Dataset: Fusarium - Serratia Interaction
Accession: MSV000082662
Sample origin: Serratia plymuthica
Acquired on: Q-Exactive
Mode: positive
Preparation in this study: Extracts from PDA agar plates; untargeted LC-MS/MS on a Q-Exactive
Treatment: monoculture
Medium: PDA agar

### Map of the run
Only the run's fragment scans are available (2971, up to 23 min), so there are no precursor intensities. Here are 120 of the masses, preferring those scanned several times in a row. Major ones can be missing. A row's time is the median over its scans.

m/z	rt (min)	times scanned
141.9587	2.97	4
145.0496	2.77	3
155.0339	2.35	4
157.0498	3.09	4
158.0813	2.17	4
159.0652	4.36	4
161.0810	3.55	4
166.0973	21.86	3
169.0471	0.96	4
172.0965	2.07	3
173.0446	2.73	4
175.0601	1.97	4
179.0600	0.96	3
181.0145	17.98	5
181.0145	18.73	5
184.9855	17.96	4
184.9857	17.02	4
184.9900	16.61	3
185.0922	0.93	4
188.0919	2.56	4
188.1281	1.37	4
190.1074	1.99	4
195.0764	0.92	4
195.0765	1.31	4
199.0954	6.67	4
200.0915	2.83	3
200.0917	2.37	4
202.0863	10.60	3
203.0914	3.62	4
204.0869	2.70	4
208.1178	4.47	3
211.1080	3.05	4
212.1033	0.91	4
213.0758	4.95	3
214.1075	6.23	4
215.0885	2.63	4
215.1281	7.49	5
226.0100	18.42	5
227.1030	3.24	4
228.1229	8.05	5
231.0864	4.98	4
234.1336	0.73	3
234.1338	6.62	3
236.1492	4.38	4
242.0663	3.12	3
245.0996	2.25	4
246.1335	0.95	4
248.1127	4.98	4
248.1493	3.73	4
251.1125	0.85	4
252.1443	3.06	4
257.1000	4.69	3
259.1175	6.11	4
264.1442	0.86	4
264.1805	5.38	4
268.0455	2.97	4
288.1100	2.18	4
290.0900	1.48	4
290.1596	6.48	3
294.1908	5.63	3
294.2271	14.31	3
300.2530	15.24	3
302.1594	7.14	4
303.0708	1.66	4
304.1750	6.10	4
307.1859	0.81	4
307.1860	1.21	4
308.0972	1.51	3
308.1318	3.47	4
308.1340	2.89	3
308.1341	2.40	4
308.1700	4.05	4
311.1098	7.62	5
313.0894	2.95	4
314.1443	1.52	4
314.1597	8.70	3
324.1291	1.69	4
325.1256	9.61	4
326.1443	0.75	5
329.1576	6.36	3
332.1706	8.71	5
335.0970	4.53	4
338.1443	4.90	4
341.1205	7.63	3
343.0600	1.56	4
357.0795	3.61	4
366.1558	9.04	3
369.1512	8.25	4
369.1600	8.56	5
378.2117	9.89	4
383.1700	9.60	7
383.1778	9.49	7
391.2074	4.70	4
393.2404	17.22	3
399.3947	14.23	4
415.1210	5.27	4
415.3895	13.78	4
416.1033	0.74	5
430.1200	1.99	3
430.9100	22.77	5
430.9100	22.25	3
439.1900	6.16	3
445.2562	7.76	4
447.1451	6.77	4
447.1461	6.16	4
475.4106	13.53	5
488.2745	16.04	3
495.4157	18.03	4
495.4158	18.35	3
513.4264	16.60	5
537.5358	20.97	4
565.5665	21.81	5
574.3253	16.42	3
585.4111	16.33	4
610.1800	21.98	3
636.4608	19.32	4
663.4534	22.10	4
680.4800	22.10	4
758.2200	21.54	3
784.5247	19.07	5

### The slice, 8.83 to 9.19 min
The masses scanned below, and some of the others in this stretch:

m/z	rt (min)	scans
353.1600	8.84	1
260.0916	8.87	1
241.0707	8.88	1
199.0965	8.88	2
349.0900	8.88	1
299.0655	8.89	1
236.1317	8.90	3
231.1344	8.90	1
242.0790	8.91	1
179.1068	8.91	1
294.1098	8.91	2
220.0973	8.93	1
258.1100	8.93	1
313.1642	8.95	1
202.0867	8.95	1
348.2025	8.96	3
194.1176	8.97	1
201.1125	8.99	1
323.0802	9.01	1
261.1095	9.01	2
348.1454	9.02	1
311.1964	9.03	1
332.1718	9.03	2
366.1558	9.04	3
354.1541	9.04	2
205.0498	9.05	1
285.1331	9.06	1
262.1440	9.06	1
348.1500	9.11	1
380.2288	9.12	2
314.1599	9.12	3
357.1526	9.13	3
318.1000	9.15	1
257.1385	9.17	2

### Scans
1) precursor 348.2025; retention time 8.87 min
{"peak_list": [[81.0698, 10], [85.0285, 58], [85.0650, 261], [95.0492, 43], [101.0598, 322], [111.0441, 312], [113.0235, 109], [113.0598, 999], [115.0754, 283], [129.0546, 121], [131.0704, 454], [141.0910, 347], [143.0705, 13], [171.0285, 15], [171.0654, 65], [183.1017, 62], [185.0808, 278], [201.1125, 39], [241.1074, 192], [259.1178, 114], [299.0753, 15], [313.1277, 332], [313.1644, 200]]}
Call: Neutral losses: H2O + NH3 to 313.1644. Small ions: 131.0704 C6H11O3+, 113.0598 C6H9O2+, 113.0235 C5H5O3+, 111.0441 C6H7O2+, 101.0598 C5H9O2+, 85.0650 C5H9O+, 85.0285 C4H5O2+. Tentative formulas, best first: C16H30NO7+ 0.48. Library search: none.

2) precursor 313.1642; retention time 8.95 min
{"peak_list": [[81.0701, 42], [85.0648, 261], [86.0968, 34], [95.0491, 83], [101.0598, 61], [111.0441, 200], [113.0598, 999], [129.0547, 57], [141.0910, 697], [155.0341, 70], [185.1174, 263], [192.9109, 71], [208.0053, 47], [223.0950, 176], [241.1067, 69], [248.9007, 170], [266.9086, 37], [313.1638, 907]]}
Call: C16H25O6+; most likely C16H24O6 as [M+H]+. No structure assigned. Estimated probability 0.75.
Fragment ions:
81.0701 = C6H9+
85.0648 = C5H9O+
95.0491 = C6H7O+
101.0598 = C5H9O2+
111.0441 = C6H7O2+
113.0598 = C6H9O2+
129.0547 = C6H9O3+
141.0910 = C8H13O2+
155.0341 = C7H7O4+
185.1174 = C10H17O3+
241.1067 = C12H17O5+ (C4H8O lost)
313.1638 = C16H25O6+ precursor

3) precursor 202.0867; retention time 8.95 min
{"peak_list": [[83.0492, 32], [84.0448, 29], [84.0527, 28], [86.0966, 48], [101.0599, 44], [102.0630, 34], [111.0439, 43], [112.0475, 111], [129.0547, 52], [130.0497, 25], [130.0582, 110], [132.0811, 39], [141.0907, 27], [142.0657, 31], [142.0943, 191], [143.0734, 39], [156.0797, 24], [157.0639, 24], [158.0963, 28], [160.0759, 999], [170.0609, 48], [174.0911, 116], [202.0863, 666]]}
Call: Ion formula probably C12H12NO2+. Estimated probability 0.81.
Fragment ions:
111.0439 = C6H7O2+ (C6H5N lost)
160.0759 = C10H10NO+ (C2H2O lost)
170.0609 = C11H8NO+ (CH4O lost)
174.0911 = C11H12NO+ (CO lost)
202.0863 = C12H12NO2+ precursor

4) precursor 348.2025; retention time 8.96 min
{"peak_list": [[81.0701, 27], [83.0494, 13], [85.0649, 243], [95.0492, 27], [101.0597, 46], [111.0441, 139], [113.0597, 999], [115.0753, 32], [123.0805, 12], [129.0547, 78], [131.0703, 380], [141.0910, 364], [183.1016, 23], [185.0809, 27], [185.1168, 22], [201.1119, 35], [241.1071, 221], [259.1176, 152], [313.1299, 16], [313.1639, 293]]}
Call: C16H30NO7+; most likely C16H26O7 as [M+NH4]+. No structure assigned. This scan alone may not settle the call. Estimated probability 0.82.
Fragment ions:
85.0649 = C5H9O+
101.0597 = C5H9O2+
111.0441 = C6H7O2+
113.0597 = C6H9O2+
129.0547 = C6H9O3+
131.0703 = C6H11O3+
141.0910 = C8H13O2+
259.1176 = C12H19O6+ (C4H11NO lost)
313.1639 = C16H25O6+ (H2O + NH3 lost)

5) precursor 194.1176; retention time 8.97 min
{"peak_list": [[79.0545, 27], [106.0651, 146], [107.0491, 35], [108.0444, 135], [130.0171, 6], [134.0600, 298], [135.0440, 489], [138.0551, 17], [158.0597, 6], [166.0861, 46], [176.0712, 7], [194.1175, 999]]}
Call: C11H16NO2+; most likely C11H15NO2 as [M+H]+. No structure assigned. Estimated probability 1.00.
Fragment ions:
79.0545 = C6H7+
106.0651 = C7H8N+ (C4H8O2 lost)
107.0491 = C7H7O+ (C4H9NO lost)
108.0444 = C6H6NO+ (C5H10O lost)
134.0600 = C8H8NO+ (C3H8O lost)
135.0440 = C8H7O2+ (C3H9N lost)
166.0861 = C9H12NO2+ (C2H4 lost)
194.1175 = C11H16NO2+ precursor

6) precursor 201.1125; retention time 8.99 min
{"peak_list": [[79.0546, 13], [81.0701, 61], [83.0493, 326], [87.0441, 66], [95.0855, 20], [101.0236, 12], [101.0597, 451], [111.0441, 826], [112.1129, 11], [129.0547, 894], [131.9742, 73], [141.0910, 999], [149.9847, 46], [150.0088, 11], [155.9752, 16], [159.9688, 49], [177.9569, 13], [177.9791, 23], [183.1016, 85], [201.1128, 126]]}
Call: The ion is C10H17O4+. Estimated probability 0.99.
Fragment ions:
81.0701 = C6H9+
83.0493 = C5H7O+
87.0441 = C4H7O2+
101.0597 = C5H9O2+
111.0441 = C6H7O2+ (C4H10O2 lost)
129.0547 = C6H9O3+ (C4H8O lost)
141.0910 = C8H13O2+ (C2H4O2 lost)
183.1016 = C10H15O3+ (H2O lost)
201.1128 = C10H17O4+ precursor

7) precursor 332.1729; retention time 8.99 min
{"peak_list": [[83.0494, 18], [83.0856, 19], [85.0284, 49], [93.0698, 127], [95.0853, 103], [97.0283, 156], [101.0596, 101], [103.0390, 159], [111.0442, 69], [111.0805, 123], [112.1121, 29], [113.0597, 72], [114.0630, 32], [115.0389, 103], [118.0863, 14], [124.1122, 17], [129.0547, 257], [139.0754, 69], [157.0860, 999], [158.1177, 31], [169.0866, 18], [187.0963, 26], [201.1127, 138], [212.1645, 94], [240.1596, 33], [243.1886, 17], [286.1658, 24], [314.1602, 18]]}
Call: Small ions: 157.0860 C8H13O3+, 129.0547 C6H9O3+, 115.0389 C5H7O3+, 111.0805 C7H11O+, 111.0442 C6H7O2+, 103.0390 C4H7O3+, 95.0853 C7H11+, 93.0698 C7H9+. No formula scored well. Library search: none.

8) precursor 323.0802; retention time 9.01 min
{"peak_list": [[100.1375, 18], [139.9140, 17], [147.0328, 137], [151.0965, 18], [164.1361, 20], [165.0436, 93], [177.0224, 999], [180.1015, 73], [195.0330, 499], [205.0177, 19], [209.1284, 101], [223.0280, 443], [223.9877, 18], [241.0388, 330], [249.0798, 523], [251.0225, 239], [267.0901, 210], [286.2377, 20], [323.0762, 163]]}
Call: Neutral losses: C2H2O3 to 249.0798, C6H10O4 to 177.0224. Tentative formulas, best first: C13H15N4O4S+ 0.20. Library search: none.

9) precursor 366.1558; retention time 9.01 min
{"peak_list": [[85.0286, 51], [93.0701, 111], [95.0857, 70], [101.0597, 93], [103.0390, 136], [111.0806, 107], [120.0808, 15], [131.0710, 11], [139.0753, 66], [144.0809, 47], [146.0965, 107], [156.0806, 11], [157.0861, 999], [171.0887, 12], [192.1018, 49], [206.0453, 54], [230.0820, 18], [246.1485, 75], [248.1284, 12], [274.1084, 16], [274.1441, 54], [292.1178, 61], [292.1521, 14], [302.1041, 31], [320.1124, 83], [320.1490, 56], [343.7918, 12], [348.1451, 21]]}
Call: Tentative formulas, best first: C18H24NO7+ 0.83. The first would be C18H23NO7 as [M+H]+. Assuming C18H24NO7+: assigned ions: 320.1490 C17H22NO5+, 320.1124 C16H18NO6+, 292.1178 C15H18NO5+, 274.1441 C16H20NO3+, 246.1485 C15H20NO2+, 206.0453 C10H8NO4+, 192.1018 C11H14NO2+, 157.0861 C8H13O3+, 146.0965 C10H12N+, 144.0809 C10H10N+, 139.0753 C8H11O2+, 111.0806 C7H11O+, 103.0390 C4H7O3+, 101.0597 C5H9O2+, 95.0857 C7H11+, 93.0701 C7H9+, 85.0286 C4H5O2+. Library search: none.

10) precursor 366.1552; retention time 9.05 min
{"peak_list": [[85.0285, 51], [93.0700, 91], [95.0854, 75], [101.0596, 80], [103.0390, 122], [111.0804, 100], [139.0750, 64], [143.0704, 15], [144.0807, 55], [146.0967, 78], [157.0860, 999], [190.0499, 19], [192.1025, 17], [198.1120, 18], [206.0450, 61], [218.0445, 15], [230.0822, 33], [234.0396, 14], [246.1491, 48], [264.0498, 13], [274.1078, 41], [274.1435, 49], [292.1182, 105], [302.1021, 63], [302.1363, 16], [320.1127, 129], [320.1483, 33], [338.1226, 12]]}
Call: Precursor ion composition C18H24NO7+; no structure assigned.
Fragment ions:
85.0285 = C4H5O2+
93.0700 = C7H9+
95.0854 = C7H11+
101.0596 = C5H9O2+
103.0390 = C4H7O3+
111.0804 = C7H11O+
139.0750 = C8H11O2+
144.0807 = C10H10N+
146.0967 = C10H12N+
157.0860 = C8H13O3+
206.0450 = C10H8NO4+
246.1491 = C15H20NO2+
274.1078 = C15H16NO4+ (C3H8O3 lost)
274.1435 = C16H20NO3+ (C2H4O4 lost)
292.1182 = C15H18NO5+ (C3H6O2 lost)
302.1021 = C16H16NO5+
320.1127 = C16H18NO6+ (C2H6O lost)

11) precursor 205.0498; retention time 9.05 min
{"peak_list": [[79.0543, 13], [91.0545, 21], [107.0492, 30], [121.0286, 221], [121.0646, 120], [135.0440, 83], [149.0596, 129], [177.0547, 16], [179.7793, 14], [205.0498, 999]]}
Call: C11H9O4+; most likely C11H8O4 as [M+H]+. No structure assigned. Estimated probability 0.75.
Ranked candidates for C11H8O4 [M+H]+:
3-hydroxy-2-(4-hydroxyphenyl)pyran-4-one, O=c1ccoc(-c2ccc(O)cc2)c1O: 0.05
6-[(E)-2-(furan-2-yl)ethenyl]-4-hydroxypyran-2-one, O=c1cc(O)cc(C=Cc2ccco2)o1: 0.05
something else: 0.90
Fragment ions:
91.0545 = C7H7+
107.0492 = C7H7O+ (C4H2O3 lost)
121.0286 = C7H5O2+ (C4H4O2 lost)
121.0646 = C8H9O+ (C3O3 lost)
135.0440 = C8H7O2+ (C3H2O2 lost)
149.0596 = C9H9O2+ (C2O2 lost)
177.0547 = C10H9O3+ (CO lost)
205.0498 = C11H9O4+ precursor

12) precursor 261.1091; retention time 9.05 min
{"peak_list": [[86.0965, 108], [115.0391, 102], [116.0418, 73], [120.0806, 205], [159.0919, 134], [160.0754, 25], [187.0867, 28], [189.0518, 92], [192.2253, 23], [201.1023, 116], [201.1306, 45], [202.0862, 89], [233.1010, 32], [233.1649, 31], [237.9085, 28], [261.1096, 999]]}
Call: Small ions: 120.0806 C8H10N+, 115.0391 C5H7O3+, 86.0965 C5H12N+. Often a marker: 120.0806 (phenylalanine immonium), 86.0965 (leucine or isoleucine immonium); isomers are possible. No formula scored well. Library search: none.

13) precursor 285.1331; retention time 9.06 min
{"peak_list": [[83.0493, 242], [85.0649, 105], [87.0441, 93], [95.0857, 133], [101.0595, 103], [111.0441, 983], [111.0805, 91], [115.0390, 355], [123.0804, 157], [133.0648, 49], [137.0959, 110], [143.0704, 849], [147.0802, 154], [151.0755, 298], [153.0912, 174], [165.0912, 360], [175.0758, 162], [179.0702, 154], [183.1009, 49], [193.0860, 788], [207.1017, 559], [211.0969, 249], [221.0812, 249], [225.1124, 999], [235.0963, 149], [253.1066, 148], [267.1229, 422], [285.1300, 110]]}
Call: The ion is C14H21O6+. Estimated probability 0.99.
Fragment ions:
83.0493 = C5H7O+
85.0649 = C5H9O+
87.0441 = C4H7O2+
95.0857 = C7H11+
101.0595 = C5H9O2+
111.0441 = C6H7O2+
111.0805 = C7H11O+
115.0390 = C5H7O3+
123.0804 = C8H11O+
133.0648 = C9H9O+
137.0959 = C9H13O+
143.0704 = C7H11O3+
147.0802 = C10H11O+
151.0755 = C9H11O2+
153.0912 = C9H13O2+
165.0912 = C10H13O2+
175.0758 = C11H11O2+
179.0702 = C10H11O3+
183.1009 = C10H15O3+
193.0860 = C11H13O3+ (C3H8O3 lost)
207.1017 = C12H15O3+ (C2H6O3 lost)
211.0969 = C11H15O4+ (C3H6O2 lost)
221.0812 = C12H13O4+
225.1124 = C12H17O4+ (C2H4O2 lost)
235.0963 = C13H15O4+
253.1066 = C13H17O5+ (CH4O lost)
267.1229 = C14H19O5+ (H2O lost)
285.1300 = C14H21O6+ precursor

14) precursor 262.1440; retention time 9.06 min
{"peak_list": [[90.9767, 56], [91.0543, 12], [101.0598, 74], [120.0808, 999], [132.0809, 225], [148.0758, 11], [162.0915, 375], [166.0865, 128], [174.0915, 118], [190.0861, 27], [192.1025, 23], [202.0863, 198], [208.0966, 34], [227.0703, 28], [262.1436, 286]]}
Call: C15H20NO3+; most likely C15H19NO3 as [M+H]+. No structure assigned. Estimated probability 0.90. Class: Carboxylic acids and derivatives.
Fragment ions:
101.0598 = C5H9O2+
120.0808 = C8H10N+
132.0809 = C9H10N+
162.0915 = C10H12NO+
166.0865 = C9H12NO2+ (C6H8O lost)
174.0915 = C11H12NO+ (C4H8O2 lost)
202.0863 = C12H12NO2+ (C3H8O lost)
262.1436 = C15H20NO3+ precursor

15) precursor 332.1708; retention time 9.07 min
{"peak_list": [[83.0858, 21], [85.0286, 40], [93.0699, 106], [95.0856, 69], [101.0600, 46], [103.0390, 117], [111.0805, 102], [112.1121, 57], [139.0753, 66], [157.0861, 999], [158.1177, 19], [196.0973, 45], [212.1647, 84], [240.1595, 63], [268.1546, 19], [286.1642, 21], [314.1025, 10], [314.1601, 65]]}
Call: The ion is C15H26NO7+. Estimated probability 1.00.
Fragment ions:
93.0699 = C7H9+
95.0856 = C7H11+
101.0600 = C5H9O2+
103.0390 = C4H7O3+
111.0805 = C7H11O+
112.1121 = C7H14N+
139.0753 = C8H11O2+
157.0861 = C8H13O3+
196.0973 = C10H14NO3+
212.1647 = C12H22NO2+
240.1595 = C13H22NO3+ (C2H4O4 lost)
314.1601 = C15H24NO6+ (H2O lost)

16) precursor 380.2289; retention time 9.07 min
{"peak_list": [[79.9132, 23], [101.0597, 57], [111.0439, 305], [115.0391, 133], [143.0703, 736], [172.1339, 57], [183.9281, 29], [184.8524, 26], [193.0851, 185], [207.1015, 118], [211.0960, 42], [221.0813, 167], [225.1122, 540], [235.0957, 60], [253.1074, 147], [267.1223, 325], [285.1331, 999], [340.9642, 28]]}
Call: Small ions: 172.1339 C9H18NO2+, 115.0391 C5H7O3+. Tentative formulas, best first: C17H34NO8+ 0.41. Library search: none.

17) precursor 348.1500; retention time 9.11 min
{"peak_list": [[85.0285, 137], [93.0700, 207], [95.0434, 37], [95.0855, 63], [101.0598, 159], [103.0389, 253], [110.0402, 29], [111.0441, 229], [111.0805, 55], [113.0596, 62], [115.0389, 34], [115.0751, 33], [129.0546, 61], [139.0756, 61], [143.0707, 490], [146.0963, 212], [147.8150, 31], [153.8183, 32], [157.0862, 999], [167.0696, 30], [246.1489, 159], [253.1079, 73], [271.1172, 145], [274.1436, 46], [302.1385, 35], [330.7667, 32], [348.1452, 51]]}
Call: Small ions: 146.0963 C10H12N+, 143.0707 C7H11O3+, 111.0805 C7H11O+, 103.0389 C4H7O3+, 101.0598 C5H9O2+, 95.0855 C7H11+, 93.0700 C7H9+, 85.0285 C4H5O2+. No formula scored well. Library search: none.

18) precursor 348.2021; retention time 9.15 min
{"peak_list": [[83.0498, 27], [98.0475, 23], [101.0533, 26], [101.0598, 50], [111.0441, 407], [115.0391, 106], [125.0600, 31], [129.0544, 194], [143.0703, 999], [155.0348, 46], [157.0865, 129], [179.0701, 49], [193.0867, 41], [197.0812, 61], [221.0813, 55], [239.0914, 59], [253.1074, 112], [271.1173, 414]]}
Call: C16H30NO7+; most likely C16H26O7 as [M+NH4]+. No structure assigned. Estimated probability 0.99.
Fragment ions:
101.0598 = C5H9O2+
111.0441 = C6H7O2+
115.0391 = C5H7O3+
129.0544 = C6H9O3+
143.0703 = C7H11O3+
155.0348 = C7H7O4+
157.0865 = C8H13O3+
179.0701 = C10H11O3+
253.1074 = C13H17O5+
271.1173 = C13H19O6+

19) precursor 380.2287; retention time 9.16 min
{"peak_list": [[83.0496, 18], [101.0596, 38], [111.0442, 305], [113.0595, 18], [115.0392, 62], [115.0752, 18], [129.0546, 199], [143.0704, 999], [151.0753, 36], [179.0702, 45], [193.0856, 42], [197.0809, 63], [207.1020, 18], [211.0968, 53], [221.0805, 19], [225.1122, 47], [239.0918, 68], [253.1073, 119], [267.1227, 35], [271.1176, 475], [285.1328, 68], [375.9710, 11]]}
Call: Small ions: 143.0704 C7H11O3+, 115.0392 C5H7O3+, 111.0442 C6H7O2+. Tentative formulas, best first: C17H34NO8+ 0.18. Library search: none.

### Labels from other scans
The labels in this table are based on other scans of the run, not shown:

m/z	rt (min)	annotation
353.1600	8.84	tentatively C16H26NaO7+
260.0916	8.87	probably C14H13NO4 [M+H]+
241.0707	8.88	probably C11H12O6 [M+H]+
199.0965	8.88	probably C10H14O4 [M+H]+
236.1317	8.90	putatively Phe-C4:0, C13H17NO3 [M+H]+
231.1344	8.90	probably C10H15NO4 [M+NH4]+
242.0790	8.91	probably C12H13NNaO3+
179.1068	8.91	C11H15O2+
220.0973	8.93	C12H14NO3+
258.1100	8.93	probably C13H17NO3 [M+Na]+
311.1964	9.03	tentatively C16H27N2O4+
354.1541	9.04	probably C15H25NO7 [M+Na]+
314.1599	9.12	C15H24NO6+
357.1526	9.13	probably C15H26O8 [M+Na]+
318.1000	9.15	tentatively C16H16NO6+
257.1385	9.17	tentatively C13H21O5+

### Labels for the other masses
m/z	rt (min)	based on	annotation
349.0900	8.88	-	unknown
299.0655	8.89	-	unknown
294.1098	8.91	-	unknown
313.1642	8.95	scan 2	probably C16H24O6 [M+H]+
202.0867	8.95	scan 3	tentatively C12H12NO2+
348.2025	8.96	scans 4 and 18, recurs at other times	probably C16H26O7 [M+NH4]+ (perhaps background, or a peak's tail)
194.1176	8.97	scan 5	probably C11H15NO2 [M+H]+
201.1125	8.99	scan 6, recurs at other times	C10H17O4+ (perhaps background, or a peak's tail)
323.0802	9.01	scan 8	unknown
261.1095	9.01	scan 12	unknown
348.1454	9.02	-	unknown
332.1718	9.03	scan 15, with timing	probably [M+H]+ of the molecule that gives 354.1541 (C15H25NO7)
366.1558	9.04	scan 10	C18H24NO7+
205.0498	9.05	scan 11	probably C11H8O4 [M+H]+
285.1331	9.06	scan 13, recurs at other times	C14H21O6+ (perhaps background, or a peak's tail)
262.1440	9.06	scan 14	probably C15H19NO3 [M+H]+
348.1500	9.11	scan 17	unknown
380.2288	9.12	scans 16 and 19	unknown

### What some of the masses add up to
- At 9.04 min, 2 masses probably come from one molecule, C15H25NO7: 354.1541 [M+Na]+ and 332.1718 [M+H]+.